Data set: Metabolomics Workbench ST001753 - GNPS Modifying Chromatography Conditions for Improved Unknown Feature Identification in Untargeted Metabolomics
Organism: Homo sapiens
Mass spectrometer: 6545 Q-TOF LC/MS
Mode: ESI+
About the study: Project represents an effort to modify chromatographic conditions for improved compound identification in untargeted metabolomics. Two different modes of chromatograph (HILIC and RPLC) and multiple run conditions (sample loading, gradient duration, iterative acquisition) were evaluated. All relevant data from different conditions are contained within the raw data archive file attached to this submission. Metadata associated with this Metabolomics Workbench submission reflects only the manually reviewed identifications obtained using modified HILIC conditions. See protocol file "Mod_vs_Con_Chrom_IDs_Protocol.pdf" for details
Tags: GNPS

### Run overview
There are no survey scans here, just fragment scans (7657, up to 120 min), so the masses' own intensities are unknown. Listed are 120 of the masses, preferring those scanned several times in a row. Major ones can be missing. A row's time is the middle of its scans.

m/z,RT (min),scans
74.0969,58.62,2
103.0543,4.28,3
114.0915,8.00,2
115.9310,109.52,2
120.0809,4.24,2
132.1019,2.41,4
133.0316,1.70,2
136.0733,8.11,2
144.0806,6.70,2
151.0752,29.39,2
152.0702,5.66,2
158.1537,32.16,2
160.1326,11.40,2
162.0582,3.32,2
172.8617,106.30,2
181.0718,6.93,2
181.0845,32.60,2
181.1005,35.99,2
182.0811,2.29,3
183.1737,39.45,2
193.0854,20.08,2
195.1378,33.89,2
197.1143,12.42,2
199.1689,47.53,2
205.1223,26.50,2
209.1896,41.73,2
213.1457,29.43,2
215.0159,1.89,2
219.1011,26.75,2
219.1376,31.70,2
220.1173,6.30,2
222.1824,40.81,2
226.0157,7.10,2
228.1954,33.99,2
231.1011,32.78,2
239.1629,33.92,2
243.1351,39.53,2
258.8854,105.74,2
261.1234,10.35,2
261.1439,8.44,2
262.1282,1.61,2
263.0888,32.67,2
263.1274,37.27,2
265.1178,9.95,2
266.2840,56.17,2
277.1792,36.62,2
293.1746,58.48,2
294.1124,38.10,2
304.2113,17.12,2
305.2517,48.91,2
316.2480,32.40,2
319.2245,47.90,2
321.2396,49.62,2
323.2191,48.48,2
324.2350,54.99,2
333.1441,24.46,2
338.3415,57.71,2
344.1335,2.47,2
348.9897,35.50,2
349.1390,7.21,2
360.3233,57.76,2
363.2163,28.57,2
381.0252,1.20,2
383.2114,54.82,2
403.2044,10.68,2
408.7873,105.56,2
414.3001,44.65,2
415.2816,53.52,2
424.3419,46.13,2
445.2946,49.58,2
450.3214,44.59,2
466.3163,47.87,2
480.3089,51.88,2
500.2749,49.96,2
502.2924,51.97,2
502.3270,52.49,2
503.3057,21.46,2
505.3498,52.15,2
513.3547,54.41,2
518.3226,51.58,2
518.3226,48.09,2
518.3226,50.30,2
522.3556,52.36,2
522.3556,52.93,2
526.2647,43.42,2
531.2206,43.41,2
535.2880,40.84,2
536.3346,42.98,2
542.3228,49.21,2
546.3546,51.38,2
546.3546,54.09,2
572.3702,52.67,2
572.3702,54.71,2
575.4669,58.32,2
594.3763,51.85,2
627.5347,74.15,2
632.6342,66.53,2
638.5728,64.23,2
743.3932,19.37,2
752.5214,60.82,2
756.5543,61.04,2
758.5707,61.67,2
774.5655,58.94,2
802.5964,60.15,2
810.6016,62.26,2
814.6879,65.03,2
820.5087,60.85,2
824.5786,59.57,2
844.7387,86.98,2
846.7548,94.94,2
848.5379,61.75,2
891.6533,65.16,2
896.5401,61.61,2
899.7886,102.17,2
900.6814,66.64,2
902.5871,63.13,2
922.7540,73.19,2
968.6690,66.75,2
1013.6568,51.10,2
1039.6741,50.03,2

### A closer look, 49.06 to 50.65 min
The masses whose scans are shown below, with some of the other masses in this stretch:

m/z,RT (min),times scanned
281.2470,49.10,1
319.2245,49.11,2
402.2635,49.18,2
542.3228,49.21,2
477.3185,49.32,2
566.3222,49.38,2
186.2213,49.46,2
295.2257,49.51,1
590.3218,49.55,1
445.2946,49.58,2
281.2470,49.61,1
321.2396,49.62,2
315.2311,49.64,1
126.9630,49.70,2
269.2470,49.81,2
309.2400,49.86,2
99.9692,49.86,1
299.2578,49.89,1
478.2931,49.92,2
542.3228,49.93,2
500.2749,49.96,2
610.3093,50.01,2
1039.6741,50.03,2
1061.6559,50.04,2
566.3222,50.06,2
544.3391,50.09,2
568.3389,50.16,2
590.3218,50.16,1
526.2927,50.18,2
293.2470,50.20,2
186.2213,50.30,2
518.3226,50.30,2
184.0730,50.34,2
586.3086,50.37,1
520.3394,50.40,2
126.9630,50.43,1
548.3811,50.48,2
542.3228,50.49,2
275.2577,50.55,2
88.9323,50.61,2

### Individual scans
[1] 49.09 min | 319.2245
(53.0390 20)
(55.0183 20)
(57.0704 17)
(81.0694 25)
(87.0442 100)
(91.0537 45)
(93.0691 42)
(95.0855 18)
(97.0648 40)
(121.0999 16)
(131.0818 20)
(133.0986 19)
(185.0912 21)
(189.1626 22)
Ion formula probably C18H32NaO3+.
Peak formulas, by exact mass: 53.0390 C4H5+; 55.0183 C3H3O+; 57.0704 C4H9+; 81.0694 C6H9+; 87.0442 C4H7O2+; 91.0537 C7H7+; 93.0691 C7H9+; 95.0855 C7H11+; 97.0648 C6H9O+; 121.0999 C9H13+; 189.1626 C14H21+

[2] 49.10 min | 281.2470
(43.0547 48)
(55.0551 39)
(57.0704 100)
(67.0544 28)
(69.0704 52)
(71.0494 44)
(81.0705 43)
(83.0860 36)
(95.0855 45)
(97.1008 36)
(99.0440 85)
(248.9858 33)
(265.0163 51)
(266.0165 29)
Ion formula C18H33O2+; adduct and structure open.
Peak formulas, by exact mass: 43.0547 C3H7+; 55.0551 C4H7+; 57.0704 C4H9+; 67.0544 C5H7+; 69.0704 C5H9+; 71.0494 C4H7O+; 81.0705 C6H9+; 83.0860 C6H11+; 95.0855 C7H11+; 97.1008 C7H13+; 99.0440 C5H7O2+

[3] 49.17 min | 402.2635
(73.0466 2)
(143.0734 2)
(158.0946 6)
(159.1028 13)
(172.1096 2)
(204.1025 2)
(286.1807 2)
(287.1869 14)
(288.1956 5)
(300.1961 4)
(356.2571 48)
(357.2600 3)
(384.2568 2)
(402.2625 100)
Likely formula C24H35NO4 ([M+H]+, ion C24H36NO4+). Likely class: Carboxylic acids and derivatives.
Peak formulas, by exact mass: 287.1869 C18H25NO2+•; 288.1956 C18H26NO2+; 300.1961 C19H26NO2+; 356.2571 C23H34NO2+ loss of CH2O2; 402.2625 C24H36NO4+ (precursor)

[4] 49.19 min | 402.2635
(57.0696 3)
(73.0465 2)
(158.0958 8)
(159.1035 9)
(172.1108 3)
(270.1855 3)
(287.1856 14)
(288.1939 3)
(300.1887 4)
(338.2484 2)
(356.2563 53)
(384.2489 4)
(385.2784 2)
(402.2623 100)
Likely formula C24H35NO4 ([M+H]+, ion C24H36NO4+). Likely class: Carboxylic acids and derivatives.
Peak formulas, by exact mass: 57.0696 C4H9+; 158.0958 C11H12N+; 159.1035 C11H13N+•; 172.1108 C12H14N+; 270.1855 C18H24NO+; 288.1939 C18H26NO2+; 338.2484 C23H32NO+ loss of CH2O2 + H2O; 356.2563 C23H34NO2+ loss of CH2O2; 402.2623 C24H36NO4+ (precursor)

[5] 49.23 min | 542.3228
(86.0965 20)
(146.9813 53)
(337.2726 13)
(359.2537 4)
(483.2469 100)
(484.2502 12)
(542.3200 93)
Likely formula C26H50NO7P ([M+Na]+, ion C26H50NNaO7P+). Likely class: Glycerophospholipids.
Peak formulas, by exact mass: 86.0965 C5H12N+; 146.9813 C2H5NaO4P+; 337.2726 C21H37O3+; 359.2537 C21H36NaO3+; 483.2469 C23H41NaO7P+ loss of C3H9N; 542.3200 C26H50NNaO7P+ (precursor)

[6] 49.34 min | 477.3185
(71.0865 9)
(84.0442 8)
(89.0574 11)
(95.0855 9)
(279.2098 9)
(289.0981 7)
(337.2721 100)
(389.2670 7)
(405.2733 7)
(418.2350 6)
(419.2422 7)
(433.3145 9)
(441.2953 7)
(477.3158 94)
Fragments with one fitting formula: 95.0855 C7H11+, 84.0442 C4H6NO+.

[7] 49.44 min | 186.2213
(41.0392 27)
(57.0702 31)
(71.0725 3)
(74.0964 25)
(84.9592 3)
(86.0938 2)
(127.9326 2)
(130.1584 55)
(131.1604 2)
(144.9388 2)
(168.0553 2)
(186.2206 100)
Ion formula C12H28N+; adduct and structure open. Likely class: Organonitrogen compounds.
Peak formulas, by exact mass: 41.0392 C3H5+; 57.0702 C4H9+; 74.0964 C4H12N+; 130.1584 C8H20N+ loss of C4H8; 186.2206 C12H28N+ (precursor)

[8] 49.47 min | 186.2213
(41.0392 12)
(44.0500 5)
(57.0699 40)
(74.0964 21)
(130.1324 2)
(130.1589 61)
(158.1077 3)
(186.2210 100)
Ion formula C12H28N+; adduct and structure open. Likely class: Organonitrogen compounds.
Peak formulas, by exact mass: 41.0392 C3H5+; 44.0500 C2H6N+; 57.0699 C4H9+; 74.0964 C4H12N+; 130.1589 C8H20N+ loss of C4H8; 186.2210 C12H28N+ (precursor)

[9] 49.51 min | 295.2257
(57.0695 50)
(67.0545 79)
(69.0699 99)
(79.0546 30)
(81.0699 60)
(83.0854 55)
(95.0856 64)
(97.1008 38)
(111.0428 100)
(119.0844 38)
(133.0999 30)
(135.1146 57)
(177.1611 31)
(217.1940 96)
Ion formula C18H31O3+; adduct and structure open.
Peak formulas, by exact mass: 57.0695 C4H9+; 67.0545 C5H7+; 69.0699 C5H9+; 79.0546 C6H7+; 81.0699 C6H9+; 83.0854 C6H11+; 95.0856 C7H11+; 97.1008 C7H13+; 111.0428 C6H7O2+; 119.0844 C9H11+; 217.1940 C16H25+ loss of C2H6O3

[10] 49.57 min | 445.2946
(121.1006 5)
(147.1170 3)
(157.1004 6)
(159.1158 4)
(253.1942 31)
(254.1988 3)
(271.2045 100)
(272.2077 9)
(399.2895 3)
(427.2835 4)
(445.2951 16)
Likely formula C27H40O5 ([M+H]+, ion C27H41O5+). Likely class: Steroids and steroid derivatives.
Peak formulas, by exact mass: 121.1006 C9H13+; 157.1004 C12H13+; 159.1158 C12H15+; 253.1942 C19H25+; 271.2045 C19H27O+; 445.2951 C27H41O5+ (precursor)

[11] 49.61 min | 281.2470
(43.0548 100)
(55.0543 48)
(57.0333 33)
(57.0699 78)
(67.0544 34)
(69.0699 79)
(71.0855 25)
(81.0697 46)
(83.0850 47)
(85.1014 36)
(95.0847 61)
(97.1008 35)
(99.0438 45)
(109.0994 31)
Ion formula C18H33O2+; adduct and structure open. Likely class: Fatty Acyls.
Peak formulas, by exact mass: 43.0548 C3H7+; 55.0543 C4H7+; 57.0333 C3H5O+; 57.0699 C4H9+; 67.0544 C5H7+; 69.0699 C5H9+; 71.0855 C5H11+; 81.0697 C6H9+; 83.0850 C6H11+; 85.1014 C6H13+; 95.0847 C7H11+; 97.1008 C7H13+; 99.0438 C5H7O2+

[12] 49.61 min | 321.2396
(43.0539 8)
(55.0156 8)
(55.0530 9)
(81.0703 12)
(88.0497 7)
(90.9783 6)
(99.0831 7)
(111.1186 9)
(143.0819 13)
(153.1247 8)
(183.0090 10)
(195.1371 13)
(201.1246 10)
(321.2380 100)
Ion formula probably C18H34NaO3+. The call may need more than this one scan.

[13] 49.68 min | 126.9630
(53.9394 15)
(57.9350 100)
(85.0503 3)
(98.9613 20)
Reads as inorganic or metal-containing ion.

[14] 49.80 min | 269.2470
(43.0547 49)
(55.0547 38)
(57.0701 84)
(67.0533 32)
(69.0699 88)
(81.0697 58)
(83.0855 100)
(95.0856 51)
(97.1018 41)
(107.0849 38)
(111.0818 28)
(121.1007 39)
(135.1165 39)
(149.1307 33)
Ion formula C17H33O2+; adduct and structure open. Likely class: Fatty Acyls.
Ranked candidates for C17H34O3 [M+H-H2O]+: 7% methyl 7-hydroxyhexadecanoate, CCCCCCCCCC(O)CCCCCC(=O)OC; 7% methyl 10-hydroxyhexadecanoate, CCCCCCC(O)CCCCCCCCC(=O)OC; 6% methyl 8-hydroxyhexadecanoate, CCCCCCCCC(O)CCCCCCC(=O)OC; 5% methyl 6-hydroxyhexadecanoate, CCCCCCCCCCC(O)CCCCC(=O)OC; 3% methyl 9-hydroxyhexadecanoate, CCCCCCCC(O)CCCCCCCC(=O)OC; 72% other
Peak formulas, by exact mass: 43.0547 C3H7+; 55.0547 C4H7+; 57.0701 C4H9+; 67.0533 C5H7+; 69.0699 C5H9+; 81.0697 C6H9+; 83.0855 C6H11+; 95.0856 C7H11+; 97.1018 C7H13+; 107.0849 C8H11+; 121.1007 C9H13+; 135.1165 C10H15+

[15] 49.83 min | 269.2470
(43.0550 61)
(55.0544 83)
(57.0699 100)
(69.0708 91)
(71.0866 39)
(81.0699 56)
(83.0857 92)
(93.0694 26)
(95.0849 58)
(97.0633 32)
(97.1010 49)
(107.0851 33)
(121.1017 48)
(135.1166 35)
Ion formula C17H33O2+; adduct and structure open. Likely class: Fatty Acyls.
Ranked candidates for C17H34O3 [M+H-H2O]+: 7% methyl 7-hydroxyhexadecanoate, CCCCCCCCCC(O)CCCCCC(=O)OC; 7% methyl 10-hydroxyhexadecanoate, CCCCCCC(O)CCCCCCCCC(=O)OC; 6% methyl 8-hydroxyhexadecanoate, CCCCCCCCC(O)CCCCCCC(=O)OC; 5% methyl 6-hydroxyhexadecanoate, CCCCCCCCCCC(O)CCCCC(=O)OC; 3% methyl 9-hydroxyhexadecanoate, CCCCCCCC(O)CCCCCCCC(=O)OC; 72% other
Peak formulas, by exact mass: 43.0550 C3H7+; 55.0544 C4H7+; 57.0699 C4H9+; 81.0699 C6H9+; 83.0857 C6H11+; 93.0694 C7H9+; 95.0849 C7H11+; 97.1010 C7H13+; 107.0851 C8H11+; 121.1017 C9H13+; 135.1166 C10H15+

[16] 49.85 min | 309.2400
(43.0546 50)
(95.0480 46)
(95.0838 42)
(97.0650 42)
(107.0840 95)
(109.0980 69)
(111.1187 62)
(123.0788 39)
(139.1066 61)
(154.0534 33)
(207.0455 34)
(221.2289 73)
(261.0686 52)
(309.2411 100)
Fragments with one fitting formula: 97.0650 C6H9O+, 43.0546 C3H7+.

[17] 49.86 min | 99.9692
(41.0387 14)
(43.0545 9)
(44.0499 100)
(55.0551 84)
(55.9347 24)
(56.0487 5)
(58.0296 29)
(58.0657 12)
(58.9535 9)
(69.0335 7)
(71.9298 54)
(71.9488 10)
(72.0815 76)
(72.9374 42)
Not annotated.

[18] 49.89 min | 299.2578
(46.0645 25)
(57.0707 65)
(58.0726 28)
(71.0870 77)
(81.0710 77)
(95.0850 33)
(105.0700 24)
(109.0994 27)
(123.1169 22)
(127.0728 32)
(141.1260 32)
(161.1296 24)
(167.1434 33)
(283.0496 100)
Ion formula C18H35O3+; adduct and structure open.

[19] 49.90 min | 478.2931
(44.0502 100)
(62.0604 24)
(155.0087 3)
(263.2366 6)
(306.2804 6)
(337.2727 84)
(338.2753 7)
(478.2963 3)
lysophosphatidylethanolamine; LPE 18:2; C23H44NO7P; [M+H]+.
Peak formulas, by exact mass: 44.0502 C2H6N+; 62.0604 C2H8NO+; 263.2366 C18H31O+; 337.2727 C21H37O3+; 478.2963 C23H45NO7P+ (precursor)

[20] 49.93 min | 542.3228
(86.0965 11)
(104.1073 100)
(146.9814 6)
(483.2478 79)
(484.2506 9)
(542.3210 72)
Likely formula C26H50NO7P ([M+Na]+, ion C26H50NNaO7P+). Likely class: Glycerophospholipids.
Peak formulas, by exact mass: 86.0965 C5H12N+; 104.1073 C5H14NO+; 146.9814 C2H5NaO4P+; 483.2478 C23H41NaO7P+ loss of C3H9N; 542.3210 C26H50NNaO7P+ (precursor)

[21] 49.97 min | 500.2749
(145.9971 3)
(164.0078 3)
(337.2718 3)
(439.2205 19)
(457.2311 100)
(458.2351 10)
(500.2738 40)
Elutes with scan 19, and together they fit one molecule, C23H44NO7P, as [M+H]+ there and [M+Na]+ here. A weak lead: LPE 18:2, C23H44NO7P, [M+Na]+.
Peak formulas, by exact mass: 439.2205 C21H37NaO6P+ loss of C2H7NO; 457.2311 C21H39NaO7P+ loss of C2H5N; 500.2738 C23H44NNaO7P+ (precursor)

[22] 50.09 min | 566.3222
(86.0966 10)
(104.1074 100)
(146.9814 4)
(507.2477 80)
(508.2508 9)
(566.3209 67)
Likely the lipid LPC 20:4 (C28H50NO7P, [M+Na]+).
Peak formulas, by exact mass: 86.0966 C5H12N+; 104.1074 C5H14NO+; 507.2477 C25H41NaO7P+ loss of C3H9N; 566.3209 C28H50NNaO7P+ (precursor)

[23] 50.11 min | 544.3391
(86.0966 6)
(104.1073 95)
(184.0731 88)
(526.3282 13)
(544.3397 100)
Elutes with scan 22, and together they fit one molecule, C28H50NO7P, as [M+Na]+ there and [M+H]+ here. Level 3: LPC 20:4 | C28H50NO7P | [M+H]+.
Peak formulas, by exact mass: 86.0966 C5H12N+; 104.1073 C5H14NO+; 184.0731 C5H15NO4P+; 526.3282 C28H49NO6P+ loss of H2O; 544.3397 C28H51NO7P+ (precursor)

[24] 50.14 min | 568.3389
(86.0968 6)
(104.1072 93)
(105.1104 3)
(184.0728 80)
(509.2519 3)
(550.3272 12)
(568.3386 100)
Fragments are those of a lysophosphatidylcholine. Mass fits LPC 22:6, C30H50NO7P, as [M+H]+.
Peak formulas, by exact mass: 86.0968 C5H12N+; 104.1072 C5H14NO+; 184.0728 C5H15NO4P+; 550.3272 C30H49NO6P+ loss of H2O; 568.3386 C30H51NO7P+ (precursor)

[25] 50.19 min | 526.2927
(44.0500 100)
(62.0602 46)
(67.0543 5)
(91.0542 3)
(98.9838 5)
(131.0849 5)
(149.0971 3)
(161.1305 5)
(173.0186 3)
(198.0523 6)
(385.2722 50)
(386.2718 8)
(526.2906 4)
Lipid: LPE 22:6 (C27H44NO7P, [M+H]+). Double-bond position and branching are not determined.
Peak formulas, by exact mass: 44.0500 C2H6N+; 62.0602 C2H8NO+; 67.0543 C5H7+; 98.9838 H4O4P+; 131.0849 C10H11+; 198.0523 C5H13NO5P+; 385.2722 C25H37O3+; 526.2906 C27H45NO7P+ (precursor)

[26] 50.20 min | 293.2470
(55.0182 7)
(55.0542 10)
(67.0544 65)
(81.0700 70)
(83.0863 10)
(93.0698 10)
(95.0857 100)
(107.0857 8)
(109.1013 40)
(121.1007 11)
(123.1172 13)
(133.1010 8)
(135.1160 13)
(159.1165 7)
A weak lead: FA 18:3 methyl ester, C19H32O2, [M+H]+.
Peak formulas, by exact mass: 55.0182 C3H3O+; 55.0542 C4H7+; 67.0544 C5H7+; 81.0700 C6H9+; 83.0863 C6H11+; 93.0698 C7H9+; 95.0857 C7H11+; 107.0857 C8H11+; 109.1013 C8H13+; 121.1007 C9H13+; 123.1172 C9H15+; 133.1010 C10H13+; 135.1160 C10H15+; 159.1165 C12H15+

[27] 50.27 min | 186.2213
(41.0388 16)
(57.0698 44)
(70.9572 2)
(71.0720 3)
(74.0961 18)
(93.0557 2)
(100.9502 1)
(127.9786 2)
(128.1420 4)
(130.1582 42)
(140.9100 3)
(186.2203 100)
Ion formula C12H28N+; adduct and structure open. Likely class: Organonitrogen compounds.
Peak formulas, by exact mass: 41.0388 C3H5+; 57.0698 C4H9+; 74.0961 C4H12N+; 130.1582 C8H20N+ loss of C4H8; 186.2203 C12H28N+ (precursor)

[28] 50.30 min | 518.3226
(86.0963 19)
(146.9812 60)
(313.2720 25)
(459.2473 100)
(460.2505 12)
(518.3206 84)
A weak lead: LPC 16:0, C24H50NO7P, [M+Na]+.
Peak formulas, by exact mass: 86.0963 C5H12N+; 146.9812 C2H5NaO4P+; 313.2720 C19H37O3+; 459.2473 C21H41NaO7P+ loss of C3H9N; 518.3206 C24H50NNaO7P+ (precursor)

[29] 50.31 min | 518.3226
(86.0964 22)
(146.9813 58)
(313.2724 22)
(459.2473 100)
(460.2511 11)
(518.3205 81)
Ion formula C24H50NNaO7P+; adduct and structure open. Likely class: Glycerophospholipids.
Peak formulas, by exact mass: 86.0964 C5H12N+; 146.9813 C2H5NaO4P+; 313.2724 C19H37O3+; 459.2473 C21H41NaO7P+ loss of C3H9N; 518.3205 C24H50NNaO7P+ (precursor)

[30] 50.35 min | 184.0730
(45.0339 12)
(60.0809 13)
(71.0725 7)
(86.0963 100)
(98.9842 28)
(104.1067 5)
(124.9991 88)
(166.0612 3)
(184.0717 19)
Ion formula C5H15NO4P+; adduct and structure open.
Peak formulas, by exact mass: 45.0339 C2H5O+; 60.0809 C3H10N+; 86.0963 C5H12N+ loss of H3PO4; 98.9842 H4O4P+ loss of C5H11N; 104.1067 C5H14NO+ loss of HPO3; 124.9991 C2H6O4P+ loss of C3H9N; 184.0717 C5H15NO4P+ (precursor)

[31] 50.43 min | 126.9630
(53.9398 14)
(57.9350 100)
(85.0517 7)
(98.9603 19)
Reads as inorganic or metal-containing ion.

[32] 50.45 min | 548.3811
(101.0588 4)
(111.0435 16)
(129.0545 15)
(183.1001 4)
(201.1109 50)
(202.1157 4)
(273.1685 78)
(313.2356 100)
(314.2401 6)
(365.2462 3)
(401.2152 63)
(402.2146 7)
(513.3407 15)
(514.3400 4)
Likely formula C28H50O9 ([M+NH4]+, ion C28H54NO9+). Likely class: Fatty Acyls.
Peak formulas, by exact mass: 111.0435 C6H7O2+; 129.0545 C6H9O3+; 201.1109 C10H17O4+; 273.1685 C14H25O5+; 313.2356 C18H33O4+; 513.3407 C28H49O8+ loss of H2O + NH3

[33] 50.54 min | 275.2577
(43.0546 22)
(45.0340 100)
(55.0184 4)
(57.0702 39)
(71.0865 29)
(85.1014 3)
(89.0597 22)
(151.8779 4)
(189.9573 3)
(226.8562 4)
Likely 2-(2-dodecoxyethoxy)ethanol, CCCCCCCCCCCCOCCOCCO or a close isomer (C16H34O3, [M+H]+). Likely class: Organooxygen compounds.
Peak formulas, by exact mass: 43.0546 C3H7+; 45.0340 C2H5O+; 55.0184 C3H3O+; 57.0702 C4H9+

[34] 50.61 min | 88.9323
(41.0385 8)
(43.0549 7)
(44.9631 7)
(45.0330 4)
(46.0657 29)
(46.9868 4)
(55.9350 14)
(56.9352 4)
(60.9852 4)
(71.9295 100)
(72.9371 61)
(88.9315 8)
Reads as inorganic or metal-containing ion.

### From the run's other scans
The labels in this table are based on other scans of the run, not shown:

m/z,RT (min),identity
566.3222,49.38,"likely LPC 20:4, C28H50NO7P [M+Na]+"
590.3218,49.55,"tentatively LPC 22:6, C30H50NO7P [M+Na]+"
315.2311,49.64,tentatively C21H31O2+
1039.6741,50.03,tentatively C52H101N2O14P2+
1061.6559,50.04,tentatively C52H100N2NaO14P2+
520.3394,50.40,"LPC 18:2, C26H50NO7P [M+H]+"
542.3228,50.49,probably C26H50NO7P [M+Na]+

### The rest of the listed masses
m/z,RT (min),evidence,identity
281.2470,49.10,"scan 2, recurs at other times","C18H33O2+ (perhaps background, or a peak's tail)"
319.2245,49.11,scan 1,tentatively C18H32NaO3+
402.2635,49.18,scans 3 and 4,probably C24H35NO4 [M+H]+
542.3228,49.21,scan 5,probably C26H50NO7P [M+Na]+
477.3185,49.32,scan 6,no label
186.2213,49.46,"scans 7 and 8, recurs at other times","C12H28N+ (perhaps background, or a peak's tail)"
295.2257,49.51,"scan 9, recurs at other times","C18H31O3+ (perhaps background, or a peak's tail)"
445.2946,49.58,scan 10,probably C27H40O5 [M+H]+
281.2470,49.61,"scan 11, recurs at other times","C18H33O2+ (perhaps background, or a peak's tail)"
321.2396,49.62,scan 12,tentatively C18H34NaO3+
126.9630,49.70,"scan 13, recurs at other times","probably an inorganic or metal-containing ion (perhaps background, or a peak's tail)"
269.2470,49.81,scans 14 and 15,C17H33O2+
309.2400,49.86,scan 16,no label
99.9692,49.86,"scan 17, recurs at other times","no label (perhaps background, or a peak's tail)"
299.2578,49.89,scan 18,probably C18H35O3+
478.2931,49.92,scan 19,"LPE 18:2, C23H44NO7P [M+H]+"
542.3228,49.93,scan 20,probably C26H50NO7P [M+Na]+
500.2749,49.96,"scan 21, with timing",probably [M+Na]+ of the molecule that gives 478.2931 (LPE 18:2)
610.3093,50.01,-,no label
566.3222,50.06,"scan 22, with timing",probably [M+Na]+ of the molecule that gives 544.3391 (LPC 20:4)
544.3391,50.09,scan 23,"LPC 20:4, C28H50NO7P [M+H]+"
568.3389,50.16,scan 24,"LPC 22:6, C30H50NO7P [M+H]+"
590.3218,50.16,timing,probably [M+Na]+ of the molecule that gives 568.3389 (LPC 22:6)
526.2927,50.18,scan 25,"LPE 22:6, C27H44NO7P [M+H]+"
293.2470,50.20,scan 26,"tentatively FA 18:3 methyl ester, C19H32O2 [M+H]+"
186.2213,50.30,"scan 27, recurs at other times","C12H28N+ (perhaps background, or a peak's tail)"
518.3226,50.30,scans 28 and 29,"tentatively LPC 16:0, C24H50NO7P [M+Na]+"
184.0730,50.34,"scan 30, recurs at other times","C5H15NO4P+ (perhaps background, or a peak's tail)"
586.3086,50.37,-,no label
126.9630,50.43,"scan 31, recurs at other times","probably an inorganic or metal-containing ion (perhaps background, or a peak's tail)"
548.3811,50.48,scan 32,probably C28H50O9 [M+NH4]+
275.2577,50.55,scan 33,"likely 2-(2-dodecoxyethoxy)ethanol or an isomer, C16H34O3 [M+H]+, usually a lab contaminant"
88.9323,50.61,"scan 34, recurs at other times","probably an inorganic or metal-containing ion (perhaps background, or a peak's tail)"

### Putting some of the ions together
- At 49.92 min, 2 masses probably come from one molecule, LPE 18:2 (C23H44NO7P): 478.2931 [M+H]+ and 500.2749 [M+Na]+.
- At 50.09 min, 2 masses probably come from one molecule, LPC 20:4 (C28H50NO7P): 544.3391 [M+H]+ and 566.3222 [M+Na]+.
- At 50.16 min, 2 masses probably come from one molecule, LPC 22:6 (C30H50NO7P): 568.3389 [M+H]+ and 590.3218 [M+Na]+.